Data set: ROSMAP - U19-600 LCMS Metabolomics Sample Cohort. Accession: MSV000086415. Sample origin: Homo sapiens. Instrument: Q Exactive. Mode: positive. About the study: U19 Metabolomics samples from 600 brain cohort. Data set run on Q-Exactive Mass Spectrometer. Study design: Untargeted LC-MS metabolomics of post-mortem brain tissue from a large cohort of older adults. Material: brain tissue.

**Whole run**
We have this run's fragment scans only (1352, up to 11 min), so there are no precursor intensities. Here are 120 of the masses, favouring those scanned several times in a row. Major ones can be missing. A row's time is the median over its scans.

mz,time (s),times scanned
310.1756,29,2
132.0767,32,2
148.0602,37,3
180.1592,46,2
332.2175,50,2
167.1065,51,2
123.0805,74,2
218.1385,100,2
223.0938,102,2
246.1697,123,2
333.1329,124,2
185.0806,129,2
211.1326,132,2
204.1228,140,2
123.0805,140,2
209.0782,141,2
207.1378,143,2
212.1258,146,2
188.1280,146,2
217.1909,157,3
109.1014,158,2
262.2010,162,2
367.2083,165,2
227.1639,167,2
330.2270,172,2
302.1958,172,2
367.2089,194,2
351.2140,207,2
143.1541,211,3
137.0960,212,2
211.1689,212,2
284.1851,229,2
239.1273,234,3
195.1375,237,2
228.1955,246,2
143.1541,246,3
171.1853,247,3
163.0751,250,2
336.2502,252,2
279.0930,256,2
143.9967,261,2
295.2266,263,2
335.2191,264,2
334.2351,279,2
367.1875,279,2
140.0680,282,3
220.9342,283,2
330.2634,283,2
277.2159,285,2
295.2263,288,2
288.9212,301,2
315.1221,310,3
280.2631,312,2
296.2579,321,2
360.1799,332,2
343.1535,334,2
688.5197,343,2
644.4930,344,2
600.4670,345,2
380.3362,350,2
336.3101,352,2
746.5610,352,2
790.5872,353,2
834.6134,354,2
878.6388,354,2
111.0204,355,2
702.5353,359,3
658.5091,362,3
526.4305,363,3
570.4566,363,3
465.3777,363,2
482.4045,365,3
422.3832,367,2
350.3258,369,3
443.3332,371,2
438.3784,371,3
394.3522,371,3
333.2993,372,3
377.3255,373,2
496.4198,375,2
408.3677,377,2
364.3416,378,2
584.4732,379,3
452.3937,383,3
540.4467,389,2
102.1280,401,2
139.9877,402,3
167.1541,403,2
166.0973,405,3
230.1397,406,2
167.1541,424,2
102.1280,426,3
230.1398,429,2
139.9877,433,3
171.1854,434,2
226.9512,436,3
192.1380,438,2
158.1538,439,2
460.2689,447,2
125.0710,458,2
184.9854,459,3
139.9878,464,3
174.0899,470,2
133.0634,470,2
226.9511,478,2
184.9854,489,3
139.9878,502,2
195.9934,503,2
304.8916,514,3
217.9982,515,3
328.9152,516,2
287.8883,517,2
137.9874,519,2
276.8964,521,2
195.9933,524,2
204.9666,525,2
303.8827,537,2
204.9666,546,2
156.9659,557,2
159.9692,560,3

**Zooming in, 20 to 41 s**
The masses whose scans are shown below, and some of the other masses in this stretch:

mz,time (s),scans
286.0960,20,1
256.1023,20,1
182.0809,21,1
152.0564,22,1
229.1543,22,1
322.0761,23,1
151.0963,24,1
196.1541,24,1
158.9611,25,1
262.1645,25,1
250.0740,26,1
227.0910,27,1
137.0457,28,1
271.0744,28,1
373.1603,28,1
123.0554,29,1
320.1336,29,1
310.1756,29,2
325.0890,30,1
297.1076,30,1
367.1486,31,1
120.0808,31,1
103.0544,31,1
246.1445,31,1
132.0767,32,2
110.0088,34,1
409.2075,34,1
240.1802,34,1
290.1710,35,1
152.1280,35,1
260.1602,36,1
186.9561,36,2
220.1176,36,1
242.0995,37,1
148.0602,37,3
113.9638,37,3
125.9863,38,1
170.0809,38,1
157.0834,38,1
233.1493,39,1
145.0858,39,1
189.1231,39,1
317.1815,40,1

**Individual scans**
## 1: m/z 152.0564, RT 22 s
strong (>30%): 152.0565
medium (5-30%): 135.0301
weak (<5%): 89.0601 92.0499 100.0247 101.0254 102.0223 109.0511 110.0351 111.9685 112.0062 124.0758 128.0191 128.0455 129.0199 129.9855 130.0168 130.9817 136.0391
Ion formula C5H6N5O+; adduct and structure open.

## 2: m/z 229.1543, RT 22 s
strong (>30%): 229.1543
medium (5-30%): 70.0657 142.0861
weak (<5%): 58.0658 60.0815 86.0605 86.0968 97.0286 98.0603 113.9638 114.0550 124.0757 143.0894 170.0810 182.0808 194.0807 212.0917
Likely Tmap, CC(C(=O)N1CCCC1C(=O)[O-])[N+](C)(C)C (C11H21N2O3, [M]+).
Fragment ions:
58.0658: C3H8N+
60.0815: C3H10N+ protonated trimethylamine
70.0657: C4H8N+ pyrrolinium (proline/pyrrolidine immonium)
86.0605: C4H8NO+
97.0286: C5H5O2+
98.0603: C5H8NO+
114.0550: C5H8NO2+
124.0757: C7H10NO+
142.0861: C7H12NO2+
170.0810: C8H12NO3+
229.1543: C11H21N2O3+ (precursor)
Possible structures for C11H20N2O3 [M]+ (probability):
Tmap, CC(C(=O)N1CCCC1C(=O)[O-])[N+](C)(C)C: 0.79
something else: 0.21

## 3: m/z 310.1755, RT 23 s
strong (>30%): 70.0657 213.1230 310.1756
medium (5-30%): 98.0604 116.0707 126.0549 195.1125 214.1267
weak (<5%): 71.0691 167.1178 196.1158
[M+H]+ of C15H23N3O4; probably Pro-Pro-Pro, O=C(O)C1CCCN1C(=O)C1CCCN1C(=O)C1CCCN1 or a near isomer. Likely class: Polypeptides.
Fragment ions:
70.0657: C4H8N+
98.0604: C5H8NO+
116.0707: C5H10NO2+
126.0549: C6H8NO2+
167.1178: C9H15N2O+
195.1125: C10H15N2O2+
213.1230: C10H17N2O3+
310.1756: C15H24N3O4+ (precursor)

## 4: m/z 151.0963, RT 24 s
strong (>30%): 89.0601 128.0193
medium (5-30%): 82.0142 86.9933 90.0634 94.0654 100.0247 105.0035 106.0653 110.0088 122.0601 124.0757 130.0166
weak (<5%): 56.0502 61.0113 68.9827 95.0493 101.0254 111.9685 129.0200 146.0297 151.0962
Likely Triethylene glycol, OCCOCCOCCO (C6H14O4, [M+H]+).
Fragment ions:
89.0601: C4H9O2+ from *CCOCCO
151.0962: C6H15O4+ (precursor)
Possible structures for C6H14O4 [M+H]+ (probability):
Triethylene glycol, OCCOCCOCCO: 0.77
something else: 0.23

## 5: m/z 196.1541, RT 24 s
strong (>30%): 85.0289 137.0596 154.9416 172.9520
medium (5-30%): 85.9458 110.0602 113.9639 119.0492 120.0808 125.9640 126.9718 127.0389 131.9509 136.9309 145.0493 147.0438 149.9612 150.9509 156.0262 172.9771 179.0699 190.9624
Formula: undetermined. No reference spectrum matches.

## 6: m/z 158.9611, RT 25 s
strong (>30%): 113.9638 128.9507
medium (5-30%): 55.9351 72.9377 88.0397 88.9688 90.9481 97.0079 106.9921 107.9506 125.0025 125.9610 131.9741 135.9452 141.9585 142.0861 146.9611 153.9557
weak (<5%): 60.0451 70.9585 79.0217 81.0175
Reads as inorganic or metal-containing ion.

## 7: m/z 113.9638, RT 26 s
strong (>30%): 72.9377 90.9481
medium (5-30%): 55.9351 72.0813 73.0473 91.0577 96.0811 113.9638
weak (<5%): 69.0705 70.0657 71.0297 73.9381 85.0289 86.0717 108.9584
Probably not a sample metabolite as such: iron adduct ion, FeC2H4NO+.

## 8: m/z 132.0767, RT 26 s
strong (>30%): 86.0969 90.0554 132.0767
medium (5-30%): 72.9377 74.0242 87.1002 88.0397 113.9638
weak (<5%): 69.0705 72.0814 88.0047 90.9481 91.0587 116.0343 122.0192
Ion formula C4H10N3O2+; adduct and structure open. Likely class: Carboxylic acids and derivatives.
Fragment ions:
74.0242: C2H4NO2+
88.0397: C3H6NO2+
90.0554: C3H8NO2+
132.0767: C4H10N3O2+ (precursor)

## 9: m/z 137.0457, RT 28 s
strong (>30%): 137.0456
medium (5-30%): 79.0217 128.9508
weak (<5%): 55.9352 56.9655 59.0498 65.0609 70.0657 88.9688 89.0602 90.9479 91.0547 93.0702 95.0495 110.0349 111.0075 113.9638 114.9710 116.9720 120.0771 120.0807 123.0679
Likely formula C5H4N4O ([M+H]+, ion C5H5N4O+).

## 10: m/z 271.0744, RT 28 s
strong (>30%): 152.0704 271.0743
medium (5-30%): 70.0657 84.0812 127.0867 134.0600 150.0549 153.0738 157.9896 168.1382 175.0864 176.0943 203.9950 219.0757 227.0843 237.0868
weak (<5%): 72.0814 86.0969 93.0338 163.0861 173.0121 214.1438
Likely formula C11H14N2O4S ([M+H]+, ion C11H15N2O4S+).
Fragment ions:
70.0657: C4H8N+
84.0812: C5H10N+
86.0969: C5H12N+
127.0867: C6H11N2O+
134.0600: C8H8NO+
150.0549: C8H8NO2+
152.0704: C8H10NO2+
163.0861: C9H11N2O+
175.0864: C10H11N2O+
176.0943: C10H12N2O+•
227.0843: C10H15N2O2S+
237.0868: C11H13N2O4+
271.0743: C11H15N2O4S+ (precursor)
Possible structures for C11H14N2O4S [M+H]+ (probability):
Cc1ncc(CO)c(C2NC(C(=O)O)CS2)c1O: 0.23
Cc1ncc(CO)c(C=NC(CS)C(=O)O)c1O (in silico): 0.04
something else: 0.73

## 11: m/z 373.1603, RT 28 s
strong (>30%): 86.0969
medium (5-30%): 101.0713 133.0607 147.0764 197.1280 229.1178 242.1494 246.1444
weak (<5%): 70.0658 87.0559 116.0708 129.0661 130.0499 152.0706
Fragments with one fitting formula: 147.0764 C5H11N2O3+, 101.0713 C4H9N2O+, 86.0969 C5H12N+. Tentative formulas, best first: C16H25N2O8+ 0.23. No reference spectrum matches.

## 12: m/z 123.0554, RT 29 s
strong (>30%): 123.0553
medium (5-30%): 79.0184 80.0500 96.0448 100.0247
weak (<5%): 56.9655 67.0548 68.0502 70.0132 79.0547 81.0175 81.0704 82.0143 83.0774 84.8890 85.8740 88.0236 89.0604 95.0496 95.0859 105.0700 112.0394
[M+H]+ of C6H6N2O; best candidate, uncertain: Nicotinamide, NC(=O)c1cccnc1.

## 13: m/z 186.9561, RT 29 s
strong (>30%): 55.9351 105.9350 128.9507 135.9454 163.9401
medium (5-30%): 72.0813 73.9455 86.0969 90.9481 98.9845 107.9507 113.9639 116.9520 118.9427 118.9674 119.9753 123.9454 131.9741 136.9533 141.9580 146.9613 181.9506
Reads as inorganic or metal-containing ion.

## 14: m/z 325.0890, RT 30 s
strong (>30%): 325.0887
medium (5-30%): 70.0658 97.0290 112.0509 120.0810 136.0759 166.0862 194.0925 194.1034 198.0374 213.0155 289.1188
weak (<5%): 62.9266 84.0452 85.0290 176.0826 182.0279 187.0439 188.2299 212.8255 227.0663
Fragments with one fitting formula: 136.0759 C8H10NO+, 120.0810 C8H10N+, 112.0509 C4H6N3O+, 97.0290 C5H5O2+. Formula: undetermined. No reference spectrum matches.

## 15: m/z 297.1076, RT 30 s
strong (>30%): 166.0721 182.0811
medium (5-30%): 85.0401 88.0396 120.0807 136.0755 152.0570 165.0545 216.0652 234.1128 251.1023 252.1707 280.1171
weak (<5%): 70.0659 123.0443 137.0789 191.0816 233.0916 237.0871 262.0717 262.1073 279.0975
[M+H]+ of C13H16N2O6; a weak lead is Aspartyltyrosine, NC(CC(=O)O)C(=O)NC(Cc1ccc(O)cc1)C(=O)O or something close to it.
Fragment ions:
85.0401: C3H5N2O+
88.0396: C3H6NO2+
120.0807: C8H10N+
136.0755: C8H10NO+
165.0545: C9H9O3+
166.0721: C5H12NO5+
182.0811: C9H12NO3+
216.0652: C12H10NO3+
237.0871: C11H13N2O4+
251.1023: C12H15N2O4+
262.0717: C13H12NO5+

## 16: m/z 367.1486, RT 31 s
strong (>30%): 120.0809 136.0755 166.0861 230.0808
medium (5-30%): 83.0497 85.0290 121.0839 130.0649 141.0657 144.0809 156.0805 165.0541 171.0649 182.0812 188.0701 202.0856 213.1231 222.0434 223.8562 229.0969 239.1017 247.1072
Likely formula C17H22N2O7 ([M+H]+, ion C17H23N2O7+).
Fragment ions:
83.0497: C5H7O+
85.0290: C4H5O2+
120.0809: C8H10N+
130.0649: C9H8N+
136.0755: C8H10NO+
141.0657: C6H9N2O2+
144.0809: C10H10N+
156.0805: C11H10N+
165.0541: C9H9O3+
166.0861: C9H12NO2+
171.0649: C8H11O4+
182.0812: C9H12NO3+
188.0701: C11H10NO2+
202.0856: C12H12NO2+
213.1231: C10H17N2O3+
229.0969: C13H13N2O2+
230.0808: C13H12NO3+
247.1072: C13H15N2O3+
Possible structures for C17H22N2O7 [M+H]+ (probability):
Tryptophan 2-C-mannoside, NC(Cc1c(C2OC(CO)C(O)C(O)C2O)[nH]c2ccccc12)C(=O)O: 0.28
1-beta-D-Glucopyranosyl-L-tryptophan, NC(Cc1cn(C2OC(CO)C(O)C(O)C2O)c2ccccc12)C(=O)O: 0.07
something else: 0.65

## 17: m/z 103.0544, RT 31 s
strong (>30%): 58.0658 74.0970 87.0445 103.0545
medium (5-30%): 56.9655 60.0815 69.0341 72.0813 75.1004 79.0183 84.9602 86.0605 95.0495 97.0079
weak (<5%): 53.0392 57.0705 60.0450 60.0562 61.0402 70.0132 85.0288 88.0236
Best ion formula, uncertain: C8H7+. The call may need more than this one scan.

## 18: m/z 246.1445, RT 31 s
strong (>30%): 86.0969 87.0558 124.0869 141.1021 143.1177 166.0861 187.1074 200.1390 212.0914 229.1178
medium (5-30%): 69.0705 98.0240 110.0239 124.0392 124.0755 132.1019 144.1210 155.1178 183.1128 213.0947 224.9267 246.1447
Likely formula C10H19N3O4 ([M+H]+, ion C10H20N3O4+).
Fragment ions:
69.0705: C5H9+
86.0969: C5H12N+
87.0558: C3H7N2O+
98.0240: C4H4NO2+
110.0239: C5H4NO2+
124.0392: C6H6NO2+
124.0755: C7H10NO+
124.0869: C6H10N3+
132.1019: C6H14NO2+
141.1021: C7H13N2O+
143.1177: C7H15N2O+
155.1178: C8H15N2O+
166.0861: C9H12NO2+
183.1128: C9H15N2O2+
187.1074: C8H15N2O3+
200.1390: C9H18N3O2+
229.1178: C10H17N2O4+
246.1447: C10H20N3O4+ (precursor)
Possible structures for C10H19N3O4 [M+H]+ (probability):
Asparaginyl-Isoleucine, CCC(C)C(NC(=O)C(N)CC(N)=O)C(=O)O: 0.18
Asn-Leu, CC(C)CC(NC(=O)C(N)CC(N)=O)C(=O)O: 0.04
something else: 0.78

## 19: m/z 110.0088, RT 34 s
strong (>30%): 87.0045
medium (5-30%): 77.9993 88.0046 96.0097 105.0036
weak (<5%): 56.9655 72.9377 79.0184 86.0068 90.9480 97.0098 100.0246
Probably not a sample metabolite as such: magnesium adduct ion, MgC3H4NO2+.

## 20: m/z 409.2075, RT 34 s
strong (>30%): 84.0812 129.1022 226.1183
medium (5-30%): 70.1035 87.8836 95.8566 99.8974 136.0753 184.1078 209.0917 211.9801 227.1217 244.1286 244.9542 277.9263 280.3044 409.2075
[M+H]+ of C19H28N4O6; probably Asp-Lys-Phe, NCCCCC(NC(=O)C(N)CC(=O)O)C(=O)NC(Cc1ccccc1)C(=O)O or a near isomer.
Fragment ions:
84.0812: C5H10N+
129.1022: C6H13N2O+
136.0753: C8H10NO+
184.1078: C8H14N3O2+
209.0917: C10H13N2O3+
226.1183: C10H16N3O3+
244.1286: C10H18N3O4+
409.2075: C19H29N4O6+ (precursor)

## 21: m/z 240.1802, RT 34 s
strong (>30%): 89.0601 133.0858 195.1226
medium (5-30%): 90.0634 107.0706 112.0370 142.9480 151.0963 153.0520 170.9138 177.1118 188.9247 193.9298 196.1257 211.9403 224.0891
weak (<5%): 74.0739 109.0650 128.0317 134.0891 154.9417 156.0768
[M+NH4]+ of C10H22O5; best candidate, uncertain: 3,6,9,12-Tetraoxatetradecan-1-ol, CCOCCOCCOCCOCCO.
Fragment ions:
89.0601: C4H9O2+
107.0706: C4H11O3+
151.0963: C6H15O4+
177.1118: C8H17O4+
195.1226: C8H19O5+
Possible structures for C10H22O5 [M+NH4]+ (probability):
3,6,9,12-Tetraoxatetradecan-1-ol, CCOCCOCCOCCOCCO: 0.60
something else: 0.40

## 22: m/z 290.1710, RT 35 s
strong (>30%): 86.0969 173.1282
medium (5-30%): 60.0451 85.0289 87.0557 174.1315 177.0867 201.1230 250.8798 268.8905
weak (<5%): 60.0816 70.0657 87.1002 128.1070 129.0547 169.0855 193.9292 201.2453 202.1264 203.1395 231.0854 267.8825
Likely formula C12H23N3O5 ([M+H]+, ion C12H24N3O5+).
Fragment ions:
60.0451: C2H6NO+
85.0289: C4H5O2+
86.0969: C5H12N+
87.0557: C3H7N2O+
173.1282: C8H17N2O2+
177.0867: C6H13N2O4+
201.1230: C9H17N2O3+

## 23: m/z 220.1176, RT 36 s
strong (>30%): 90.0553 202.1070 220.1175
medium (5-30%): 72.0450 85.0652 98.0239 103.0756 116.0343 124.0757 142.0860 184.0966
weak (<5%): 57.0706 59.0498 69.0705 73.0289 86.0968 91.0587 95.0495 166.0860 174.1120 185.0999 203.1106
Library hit: pantothenic acid; C9H17NO5; [M+H]+; CC(C)(CO)C(O)C(=O)NCCC(=O)O.
Fragment ions:
57.0706: C4H9+
59.0498: C3H7O+
69.0705: C5H9+
72.0450: C3H6NO+
73.0289: C3H5O2+
85.0652: C5H9O+
86.0968: C5H12N+
90.0553: C3H8NO2+
95.0495: C6H7O+
98.0239: C4H4NO2+
103.0756: C5H11O2+ from *C(O)C(C)(C)CO
116.0343: C4H6NO3+ from *C(=O)NCCC(=O)O
124.0757: C7H10NO+
142.0860: C7H12NO2+
166.0860: C9H12NO2+
174.1120: C8H16NO3+
184.0966: C9H14NO3+
202.1070: C9H16NO4+
220.1175: C9H18NO5+ (precursor)

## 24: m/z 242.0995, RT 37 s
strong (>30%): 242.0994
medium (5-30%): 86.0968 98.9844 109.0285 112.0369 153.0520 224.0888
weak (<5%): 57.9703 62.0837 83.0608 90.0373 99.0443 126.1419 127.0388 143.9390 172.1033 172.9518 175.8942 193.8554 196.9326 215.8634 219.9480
Comes out with scan 23, and together they fit one molecule, C9H17NO5, as [M+H]+ there and [M+Na]+ here. Likely pantothenic acid, CC(C)(CO)C(O)C(=O)NCCC(=O)O (C9H17NO5, [M+Na]+).
Fragment ions:
86.0968: C5H12N+
99.0443: C5H7O2+
109.0285: C6H5O2+
112.0369: C3H7NNaO2+
127.0388: C6H7O3+
153.0520: C6H10NaO3+
224.0888: C9H15NNaO4+
242.0994: C9H17NNaO5+ (precursor)
Possible structures for C9H17NO5 [M+Na]+ (probability):
pantothenic acid, CC(C)(CO)C(O)C(=O)NCCC(=O)O: 0.76
something else: 0.24

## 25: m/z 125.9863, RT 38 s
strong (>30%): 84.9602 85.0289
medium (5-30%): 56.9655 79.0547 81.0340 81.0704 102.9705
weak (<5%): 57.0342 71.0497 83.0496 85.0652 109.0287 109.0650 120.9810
Probably not a sample metabolite as such: calcium adduct ion, CaC3H4NO2+.

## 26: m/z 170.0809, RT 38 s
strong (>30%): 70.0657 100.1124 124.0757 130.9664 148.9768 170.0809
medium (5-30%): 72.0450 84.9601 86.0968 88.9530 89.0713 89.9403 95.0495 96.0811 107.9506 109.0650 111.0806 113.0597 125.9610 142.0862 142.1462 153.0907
Ion formula C8H12NO3+; adduct and structure open. A better scan would help confirm this. Much of the strong signal is not assigned to this ion.

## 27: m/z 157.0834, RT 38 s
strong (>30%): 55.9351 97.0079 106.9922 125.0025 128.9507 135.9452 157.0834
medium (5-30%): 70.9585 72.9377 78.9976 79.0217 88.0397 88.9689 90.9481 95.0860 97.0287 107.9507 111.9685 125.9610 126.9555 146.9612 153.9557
Best ion formula, uncertain: C6H14NaO3+. Another ion of the same compound would help confirm this. Much of the strong signal is not assigned to this ion.

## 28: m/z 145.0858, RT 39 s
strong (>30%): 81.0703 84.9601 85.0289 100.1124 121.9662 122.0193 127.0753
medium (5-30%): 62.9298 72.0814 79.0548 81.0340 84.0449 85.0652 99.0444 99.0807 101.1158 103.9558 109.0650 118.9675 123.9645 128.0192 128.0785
Ion formula C7H13O3+; adduct and structure open. A better scan would help confirm this. Much of the strong signal is not assigned to this ion.

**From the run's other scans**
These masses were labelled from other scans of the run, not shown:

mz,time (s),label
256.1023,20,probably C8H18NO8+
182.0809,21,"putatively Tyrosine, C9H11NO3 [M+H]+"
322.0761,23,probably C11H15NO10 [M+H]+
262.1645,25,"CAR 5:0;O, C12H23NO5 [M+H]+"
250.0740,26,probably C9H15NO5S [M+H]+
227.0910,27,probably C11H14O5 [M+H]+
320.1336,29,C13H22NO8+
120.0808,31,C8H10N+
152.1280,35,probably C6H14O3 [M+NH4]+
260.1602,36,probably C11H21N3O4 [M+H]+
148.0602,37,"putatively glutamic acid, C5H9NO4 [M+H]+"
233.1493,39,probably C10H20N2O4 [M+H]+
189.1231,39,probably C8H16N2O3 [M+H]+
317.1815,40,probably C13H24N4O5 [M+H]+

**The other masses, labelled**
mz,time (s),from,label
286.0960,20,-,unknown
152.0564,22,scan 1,probably C5H6N5O+
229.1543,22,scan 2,"likely Tmap, C11H21N2O3 [M]+"
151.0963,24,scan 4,"likely Triethylene glycol, C6H14O4 [M+H]+, usually a lab contaminant"
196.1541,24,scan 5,unknown
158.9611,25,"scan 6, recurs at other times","probably an inorganic or metal-containing ion (perhaps background, or a peak's tail)"
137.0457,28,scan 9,probably C5H4N4O [M+H]+
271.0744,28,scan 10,probably C11H14N2O4S [M+H]+
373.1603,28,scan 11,unknown
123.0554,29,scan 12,"tentatively Nicotinamide, C6H6N2O [M+H]+"
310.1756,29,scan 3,"likely Pro-Pro-Pro or an isomer, C15H23N3O4 [M+H]+"
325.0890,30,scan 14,unknown
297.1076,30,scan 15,"tentatively Aspartyltyrosine or an isomer, C13H16N2O6 [M+H]+"
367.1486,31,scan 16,probably C17H22N2O7 [M+H]+
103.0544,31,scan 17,tentatively C8H7+
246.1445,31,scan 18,probably C10H19N3O4 [M+H]+
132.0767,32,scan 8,C4H10N3O2+
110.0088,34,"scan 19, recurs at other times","probably a magnesium adduct ion (perhaps background, or a peak's tail)"
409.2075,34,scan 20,"likely Asp-Lys-Phe or an isomer, C19H28N4O6 [M+H]+"
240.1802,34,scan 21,"tentatively 3,6,9,12-Tetraoxatetradecan-1-ol, C10H22O5 [M+NH4]+, usually a lab contaminant"
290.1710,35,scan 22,probably C12H23N3O5 [M+H]+
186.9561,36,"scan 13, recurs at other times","probably an inorganic or metal-containing ion (perhaps background, or a peak's tail)"
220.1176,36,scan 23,"putatively pantothenic acid, C9H17NO5 [M+H]+"
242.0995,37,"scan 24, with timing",probably [M+Na]+ of the molecule that gives 220.1176 (putatively pantothenic acid)
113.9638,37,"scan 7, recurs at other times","probably an iron adduct ion (perhaps background, or a peak's tail)"
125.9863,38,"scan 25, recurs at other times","probably a calcium adduct ion (perhaps background, or a peak's tail)"
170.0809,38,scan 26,probably C8H12NO3+ (the spectrum may be mixed)
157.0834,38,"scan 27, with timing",probably [M+Na]+ of the molecule that gives 152.1280 (C6H14O3)
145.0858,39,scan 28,probably C7H13O3+ (the spectrum may be mixed)

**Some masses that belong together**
- At 35 s, 2 masses probably come from one molecule, C6H14O3: 152.1280 [M+NH4]+ and 157.0834 [M+Na]+.
- At 36 s, 2 masses probably come from one molecule, putatively pantothenic acid (C9H17NO5): 220.1176 [M+H]+ and 242.0995 [M+Na]+.